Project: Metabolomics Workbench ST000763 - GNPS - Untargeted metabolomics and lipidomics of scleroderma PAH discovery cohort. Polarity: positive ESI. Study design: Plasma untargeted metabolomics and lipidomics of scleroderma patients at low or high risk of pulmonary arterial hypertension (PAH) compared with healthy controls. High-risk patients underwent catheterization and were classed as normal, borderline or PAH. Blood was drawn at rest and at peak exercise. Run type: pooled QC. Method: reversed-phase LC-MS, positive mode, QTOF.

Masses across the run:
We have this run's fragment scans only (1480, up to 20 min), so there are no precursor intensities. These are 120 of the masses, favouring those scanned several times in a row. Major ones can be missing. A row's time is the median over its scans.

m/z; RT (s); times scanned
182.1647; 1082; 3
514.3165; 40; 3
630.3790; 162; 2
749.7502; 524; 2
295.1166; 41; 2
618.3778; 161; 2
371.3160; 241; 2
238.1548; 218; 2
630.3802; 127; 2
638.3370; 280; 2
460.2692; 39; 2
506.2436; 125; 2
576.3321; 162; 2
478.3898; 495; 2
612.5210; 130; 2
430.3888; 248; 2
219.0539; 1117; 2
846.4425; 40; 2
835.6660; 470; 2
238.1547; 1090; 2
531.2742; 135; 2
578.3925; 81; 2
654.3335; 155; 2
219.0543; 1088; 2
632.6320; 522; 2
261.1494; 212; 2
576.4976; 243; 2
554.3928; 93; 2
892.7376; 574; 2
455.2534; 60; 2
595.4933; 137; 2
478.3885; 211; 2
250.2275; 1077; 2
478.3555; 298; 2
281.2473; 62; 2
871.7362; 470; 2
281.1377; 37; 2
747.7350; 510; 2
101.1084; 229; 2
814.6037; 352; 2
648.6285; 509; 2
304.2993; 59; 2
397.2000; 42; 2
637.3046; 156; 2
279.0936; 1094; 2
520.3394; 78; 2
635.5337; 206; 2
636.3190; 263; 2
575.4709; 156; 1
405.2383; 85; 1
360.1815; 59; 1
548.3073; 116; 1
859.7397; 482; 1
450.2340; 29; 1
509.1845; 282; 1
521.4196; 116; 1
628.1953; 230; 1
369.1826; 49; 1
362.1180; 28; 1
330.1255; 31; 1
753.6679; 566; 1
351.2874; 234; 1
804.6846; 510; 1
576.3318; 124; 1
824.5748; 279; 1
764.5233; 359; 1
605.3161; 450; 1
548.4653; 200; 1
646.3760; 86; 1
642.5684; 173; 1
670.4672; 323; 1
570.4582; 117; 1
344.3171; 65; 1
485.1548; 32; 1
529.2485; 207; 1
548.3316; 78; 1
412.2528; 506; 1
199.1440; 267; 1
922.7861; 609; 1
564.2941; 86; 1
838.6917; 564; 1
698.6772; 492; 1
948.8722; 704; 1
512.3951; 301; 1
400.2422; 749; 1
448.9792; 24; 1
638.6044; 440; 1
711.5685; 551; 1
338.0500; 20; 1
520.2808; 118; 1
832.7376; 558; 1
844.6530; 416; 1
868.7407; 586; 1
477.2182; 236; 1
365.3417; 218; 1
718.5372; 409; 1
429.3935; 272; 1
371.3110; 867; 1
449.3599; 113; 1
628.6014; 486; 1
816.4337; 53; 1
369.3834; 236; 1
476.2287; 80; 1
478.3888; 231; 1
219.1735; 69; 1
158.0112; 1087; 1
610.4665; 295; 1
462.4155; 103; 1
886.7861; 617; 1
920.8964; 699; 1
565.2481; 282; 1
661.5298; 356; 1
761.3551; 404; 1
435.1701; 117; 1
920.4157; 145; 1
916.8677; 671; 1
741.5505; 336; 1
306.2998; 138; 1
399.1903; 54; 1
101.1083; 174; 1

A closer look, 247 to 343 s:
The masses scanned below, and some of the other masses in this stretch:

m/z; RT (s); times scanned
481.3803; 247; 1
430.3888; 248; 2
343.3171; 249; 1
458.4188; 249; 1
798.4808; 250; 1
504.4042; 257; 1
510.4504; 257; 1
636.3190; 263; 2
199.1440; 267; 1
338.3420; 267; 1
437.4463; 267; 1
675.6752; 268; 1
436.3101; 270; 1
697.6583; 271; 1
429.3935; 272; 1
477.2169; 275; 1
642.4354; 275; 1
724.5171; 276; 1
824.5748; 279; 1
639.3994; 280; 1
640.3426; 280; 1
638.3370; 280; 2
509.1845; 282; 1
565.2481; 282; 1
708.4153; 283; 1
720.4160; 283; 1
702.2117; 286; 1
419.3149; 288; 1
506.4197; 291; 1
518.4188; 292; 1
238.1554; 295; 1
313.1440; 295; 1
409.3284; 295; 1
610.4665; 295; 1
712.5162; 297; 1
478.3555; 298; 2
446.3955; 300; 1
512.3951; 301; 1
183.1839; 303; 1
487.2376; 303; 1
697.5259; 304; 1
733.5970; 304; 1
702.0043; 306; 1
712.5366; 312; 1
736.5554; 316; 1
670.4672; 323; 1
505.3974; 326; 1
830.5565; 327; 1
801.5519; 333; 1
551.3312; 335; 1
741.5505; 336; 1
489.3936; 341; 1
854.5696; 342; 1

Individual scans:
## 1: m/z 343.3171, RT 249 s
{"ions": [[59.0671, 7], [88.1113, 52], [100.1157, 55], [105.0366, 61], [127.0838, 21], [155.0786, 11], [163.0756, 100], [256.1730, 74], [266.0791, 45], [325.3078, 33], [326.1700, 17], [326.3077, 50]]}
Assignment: Mass differences fit H2O to 325.3078. Low-mass fragments fit 88.1113 C5H14N+.

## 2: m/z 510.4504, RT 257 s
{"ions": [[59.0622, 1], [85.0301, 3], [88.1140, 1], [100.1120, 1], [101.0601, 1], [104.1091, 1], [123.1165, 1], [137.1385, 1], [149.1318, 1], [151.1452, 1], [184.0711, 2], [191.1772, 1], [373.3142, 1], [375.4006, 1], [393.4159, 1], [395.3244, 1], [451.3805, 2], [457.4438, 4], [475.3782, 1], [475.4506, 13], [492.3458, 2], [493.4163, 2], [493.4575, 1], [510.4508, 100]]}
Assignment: Low-mass fragments fit 149.1318 C11H17+, 123.1165 C9H15+, 101.0601 C5H9O2+, 100.1120 C6H14N+.

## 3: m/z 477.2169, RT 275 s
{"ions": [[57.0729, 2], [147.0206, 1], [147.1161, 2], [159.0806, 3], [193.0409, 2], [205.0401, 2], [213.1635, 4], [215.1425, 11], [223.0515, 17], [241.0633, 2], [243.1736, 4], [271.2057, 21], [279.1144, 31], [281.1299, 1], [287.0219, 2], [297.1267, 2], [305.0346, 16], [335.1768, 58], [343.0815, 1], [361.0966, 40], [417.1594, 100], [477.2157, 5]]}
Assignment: Ranked ion formulas (unconfirmed): C31H29N2O3+, score 0.10.

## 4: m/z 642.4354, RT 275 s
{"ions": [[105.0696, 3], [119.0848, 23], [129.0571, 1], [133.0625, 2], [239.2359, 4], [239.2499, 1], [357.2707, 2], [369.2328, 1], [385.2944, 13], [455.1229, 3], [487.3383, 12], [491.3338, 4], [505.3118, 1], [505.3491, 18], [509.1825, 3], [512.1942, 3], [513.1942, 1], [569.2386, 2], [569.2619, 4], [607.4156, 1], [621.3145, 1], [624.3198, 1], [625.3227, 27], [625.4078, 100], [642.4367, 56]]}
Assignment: Mass differences fit NH3 to 625.4078. Low-mass fragments fit 119.0848 C9H11+.

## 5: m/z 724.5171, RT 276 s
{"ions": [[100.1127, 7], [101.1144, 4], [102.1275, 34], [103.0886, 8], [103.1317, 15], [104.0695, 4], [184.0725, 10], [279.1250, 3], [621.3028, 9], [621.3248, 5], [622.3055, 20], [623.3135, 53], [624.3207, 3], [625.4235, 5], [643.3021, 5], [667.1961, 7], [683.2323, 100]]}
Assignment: Low-mass fragments fit 102.1275 C6H16N+, 100.1127 C6H14N+.

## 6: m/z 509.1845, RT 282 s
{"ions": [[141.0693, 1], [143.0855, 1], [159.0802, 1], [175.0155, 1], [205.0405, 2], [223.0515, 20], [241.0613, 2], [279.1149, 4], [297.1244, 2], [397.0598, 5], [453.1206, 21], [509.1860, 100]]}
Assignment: Reads as metal adduct ion.

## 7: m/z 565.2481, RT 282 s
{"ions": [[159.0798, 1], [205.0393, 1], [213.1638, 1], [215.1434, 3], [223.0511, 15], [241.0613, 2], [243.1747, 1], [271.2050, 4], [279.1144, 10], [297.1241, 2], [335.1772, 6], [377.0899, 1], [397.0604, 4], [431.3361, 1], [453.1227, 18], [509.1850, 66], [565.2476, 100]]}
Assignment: Ion formula probably C29H43O7P2+.
Fragment ions: 565.2476 precursor | 509.1850 C25H35O7P2+ loss of C4H8 | 453.1227 C21H27O7P2+ | 397.0604 C17H19O7P2+ | 335.1772 C19H28O3P+ | 279.1144 C15H20O3P+ | 271.2050 C19H27O+ | 223.0511 C11H12O3P+ | 215.1434 C15H19O+

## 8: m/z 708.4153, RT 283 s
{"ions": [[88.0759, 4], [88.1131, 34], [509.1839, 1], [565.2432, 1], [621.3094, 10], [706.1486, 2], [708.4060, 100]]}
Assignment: Low-mass fragments fit 88.1131 C5H14N+, 88.0759 C4H10NO+.

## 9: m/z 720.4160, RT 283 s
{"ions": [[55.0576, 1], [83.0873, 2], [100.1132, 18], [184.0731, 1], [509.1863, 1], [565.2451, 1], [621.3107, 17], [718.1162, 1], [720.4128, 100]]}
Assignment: Low-mass fragments fit 100.1132 C6H14N+. Ranked ion formulas (unconfirmed): C35H62NO14+, score 0.20.

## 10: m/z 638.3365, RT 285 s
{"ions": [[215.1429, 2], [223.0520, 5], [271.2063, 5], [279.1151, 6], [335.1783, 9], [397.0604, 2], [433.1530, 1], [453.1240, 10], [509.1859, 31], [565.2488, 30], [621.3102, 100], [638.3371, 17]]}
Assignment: Ion formula probably C33H54NO7P2+.
Fragment ions: 638.3371 precursor | 621.3102 C33H51O7P2+ loss of NH3 | 565.2488 C29H43O7P2+ loss of C4H11N | 509.1859 C25H35O7P2+ | 453.1240 C21H27O7P2+ | 279.1151 C15H20O3P+ | 271.2063 C19H27O+ | 223.0520 C11H12O3P+
Candidates for C33H50O7P2 [M+NH4]+, with the chance of each: CC(C)(C)c1ccc(OP2OCC3(CO2)COP(=O)(Oc2ccc(C(C)(C)C)cc2C(C)(C)C)OC3)c(C(C)(C)C)c1 0.39 | none of these 0.61

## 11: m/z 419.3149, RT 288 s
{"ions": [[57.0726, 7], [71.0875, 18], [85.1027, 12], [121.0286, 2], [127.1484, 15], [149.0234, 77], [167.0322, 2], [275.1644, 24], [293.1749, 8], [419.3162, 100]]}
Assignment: Likely Diisononyl phthalate, CC(C)CCCCCCOC(=O)c1ccccc1C(=O)OCCCCCCC(C)C or a close isomer (C26H42O4, [M+H]+).
Fragment ions: 419.3162 precursor | 293.1749 C17H25O4+ | 275.1644 C17H23O3+ | 149.0234 C8H5O3+ | 127.1484 C9H19+

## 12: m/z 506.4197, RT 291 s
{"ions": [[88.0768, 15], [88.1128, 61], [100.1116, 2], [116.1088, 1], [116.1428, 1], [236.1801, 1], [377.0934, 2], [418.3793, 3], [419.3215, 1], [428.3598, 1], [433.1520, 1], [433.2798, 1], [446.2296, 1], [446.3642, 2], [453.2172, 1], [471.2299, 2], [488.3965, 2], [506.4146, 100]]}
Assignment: Ranked ion formulas (unconfirmed): C31H56NO4+, score 0.65. If C31H56NO4+: assigned ions: 88.1128 C5H14N+, 88.0768 C4H10NO+.

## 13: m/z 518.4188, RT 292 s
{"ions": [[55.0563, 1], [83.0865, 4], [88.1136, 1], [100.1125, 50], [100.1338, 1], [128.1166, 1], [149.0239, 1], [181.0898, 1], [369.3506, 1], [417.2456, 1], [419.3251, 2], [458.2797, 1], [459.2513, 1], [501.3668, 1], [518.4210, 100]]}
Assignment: Low-mass fragments fit 100.1125 C6H14N+, 83.0865 C6H11+. Ranked ion formulas (unconfirmed): C32H56NO4+, score 0.41.

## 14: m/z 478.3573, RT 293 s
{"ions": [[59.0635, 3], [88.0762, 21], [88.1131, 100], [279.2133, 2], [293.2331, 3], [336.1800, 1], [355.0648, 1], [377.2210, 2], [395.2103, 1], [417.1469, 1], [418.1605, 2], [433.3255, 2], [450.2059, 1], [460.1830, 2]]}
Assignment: Low-mass fragments fit 88.1131 C5H14N+, 88.0762 C4H10NO+.

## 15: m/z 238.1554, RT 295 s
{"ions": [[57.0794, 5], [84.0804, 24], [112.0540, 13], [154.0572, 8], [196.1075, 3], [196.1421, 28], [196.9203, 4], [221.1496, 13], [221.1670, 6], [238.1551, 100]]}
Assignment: Ion formula probably C12H20N3O2+. A better scan would help confirm this.

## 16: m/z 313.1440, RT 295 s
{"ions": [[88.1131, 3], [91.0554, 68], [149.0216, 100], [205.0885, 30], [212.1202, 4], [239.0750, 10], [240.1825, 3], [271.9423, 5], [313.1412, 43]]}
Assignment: Composition C19H21O4+; not identified further. A better scan would help confirm this. Much of the strong signal is not assigned to this ion.

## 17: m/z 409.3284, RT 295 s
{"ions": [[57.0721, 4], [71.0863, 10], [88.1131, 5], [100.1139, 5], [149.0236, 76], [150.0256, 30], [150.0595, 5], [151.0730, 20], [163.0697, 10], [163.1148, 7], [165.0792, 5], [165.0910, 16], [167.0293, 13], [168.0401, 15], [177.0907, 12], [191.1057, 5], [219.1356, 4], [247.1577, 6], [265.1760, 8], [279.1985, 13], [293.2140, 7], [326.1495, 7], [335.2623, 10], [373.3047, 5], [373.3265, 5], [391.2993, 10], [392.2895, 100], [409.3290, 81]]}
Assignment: Low-mass fragments fit 168.0401 C6H6N3O3+, 71.0863 C5H11+.

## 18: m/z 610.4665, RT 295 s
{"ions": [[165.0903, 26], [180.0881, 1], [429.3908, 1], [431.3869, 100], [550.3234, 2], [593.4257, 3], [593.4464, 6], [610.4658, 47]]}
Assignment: Tentatively Cc1c(C)c2c(c(C)c1OC1OC(CO)C(O)C(O)C1O)CCC(C)(CCCC(C)CCCC(C)CCCC(C)C)O2 or a related isomer (C35H60O7, [M+NH4]+).
Fragment ions: 610.4658 precursor | 431.3869 C29H51O2+ | 165.0903 C10H13O2+

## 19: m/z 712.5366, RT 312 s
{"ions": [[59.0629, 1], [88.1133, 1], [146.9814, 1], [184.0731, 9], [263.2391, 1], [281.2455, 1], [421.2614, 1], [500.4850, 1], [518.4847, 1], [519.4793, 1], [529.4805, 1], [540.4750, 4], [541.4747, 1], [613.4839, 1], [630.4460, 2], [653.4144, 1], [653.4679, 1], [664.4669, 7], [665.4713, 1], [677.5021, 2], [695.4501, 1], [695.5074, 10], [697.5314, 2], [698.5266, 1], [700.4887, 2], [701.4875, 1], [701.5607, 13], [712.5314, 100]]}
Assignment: Mass differences fit NH3 to 695.5074, H2O + NH3 to 677.5021.

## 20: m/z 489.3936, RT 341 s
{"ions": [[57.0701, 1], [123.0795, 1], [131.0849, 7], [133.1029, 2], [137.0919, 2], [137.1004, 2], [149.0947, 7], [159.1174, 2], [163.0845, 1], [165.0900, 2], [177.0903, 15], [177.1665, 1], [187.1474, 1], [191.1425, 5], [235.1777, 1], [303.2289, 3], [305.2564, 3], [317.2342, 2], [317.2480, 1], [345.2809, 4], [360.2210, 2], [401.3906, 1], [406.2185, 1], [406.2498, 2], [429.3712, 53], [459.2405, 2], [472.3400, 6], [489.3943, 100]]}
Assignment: Mass differences fit C2H4O2 to 429.3712. Low-mass fragments fit 131.0849 C10H11+.

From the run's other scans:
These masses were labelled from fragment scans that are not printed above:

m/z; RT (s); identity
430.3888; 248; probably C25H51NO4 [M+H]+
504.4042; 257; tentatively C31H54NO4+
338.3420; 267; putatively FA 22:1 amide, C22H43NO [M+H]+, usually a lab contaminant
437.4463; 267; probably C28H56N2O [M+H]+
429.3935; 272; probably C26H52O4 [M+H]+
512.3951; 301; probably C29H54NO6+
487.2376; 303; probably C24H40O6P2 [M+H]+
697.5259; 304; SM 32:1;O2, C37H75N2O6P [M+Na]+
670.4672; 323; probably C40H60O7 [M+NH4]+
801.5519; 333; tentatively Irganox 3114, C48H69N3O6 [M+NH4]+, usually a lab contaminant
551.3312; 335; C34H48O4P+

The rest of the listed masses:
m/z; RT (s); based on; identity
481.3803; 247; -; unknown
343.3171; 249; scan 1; unknown
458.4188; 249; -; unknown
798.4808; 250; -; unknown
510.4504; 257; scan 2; unknown
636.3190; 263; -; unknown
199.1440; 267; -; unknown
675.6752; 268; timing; probably [2M+H]+ of the molecule that gives 338.3420 (putatively FA 22:1 amide), usually a lab contaminant
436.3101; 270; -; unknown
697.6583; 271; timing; probably [2M+Na]+ of the molecule that gives 338.3420 (putatively FA 22:1 amide), usually a lab contaminant
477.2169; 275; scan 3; unknown
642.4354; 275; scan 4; unknown
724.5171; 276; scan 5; unknown
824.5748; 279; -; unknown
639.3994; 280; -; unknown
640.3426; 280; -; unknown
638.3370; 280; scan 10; tentatively C33H54NO7P2+
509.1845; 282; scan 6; probably a metal adduct ion
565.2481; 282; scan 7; tentatively C29H43O7P2+
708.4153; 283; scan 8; unknown
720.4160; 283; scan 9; unknown
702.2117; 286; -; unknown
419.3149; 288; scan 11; likely Diisononyl phthalate or an isomer, C26H42O4 [M+H]+, usually a lab contaminant
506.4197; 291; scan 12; unknown
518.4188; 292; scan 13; unknown
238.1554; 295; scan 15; tentatively C12H20N3O2+
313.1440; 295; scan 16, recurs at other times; probably C19H21O4+ (the spectrum may be mixed) (perhaps background, or a peak's tail)
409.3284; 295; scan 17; unknown
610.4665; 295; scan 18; tentatively Cc1c(C)c2c(c(C)c1OC1OC(CO)C(O)C(O)C1O)CCC(C)(CCCC(C)CCCC(C)CCCC(C)C)O2 or an isomer, C35H60O7 [M+NH4]+
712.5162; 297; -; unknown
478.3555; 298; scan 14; unknown
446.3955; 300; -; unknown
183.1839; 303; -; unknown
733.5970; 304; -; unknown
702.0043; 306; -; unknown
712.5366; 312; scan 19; unknown
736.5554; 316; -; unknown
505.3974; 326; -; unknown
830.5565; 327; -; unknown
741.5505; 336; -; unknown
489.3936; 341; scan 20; unknown
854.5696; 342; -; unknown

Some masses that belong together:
- At 267 s, 3 masses probably come from one molecule, putatively FA 22:1 amide (C22H43NO), usually a lab contaminant: 338.3420 [M+H]+, 675.6752 [2M+H]+ and 697.6583 [2M+Na]+.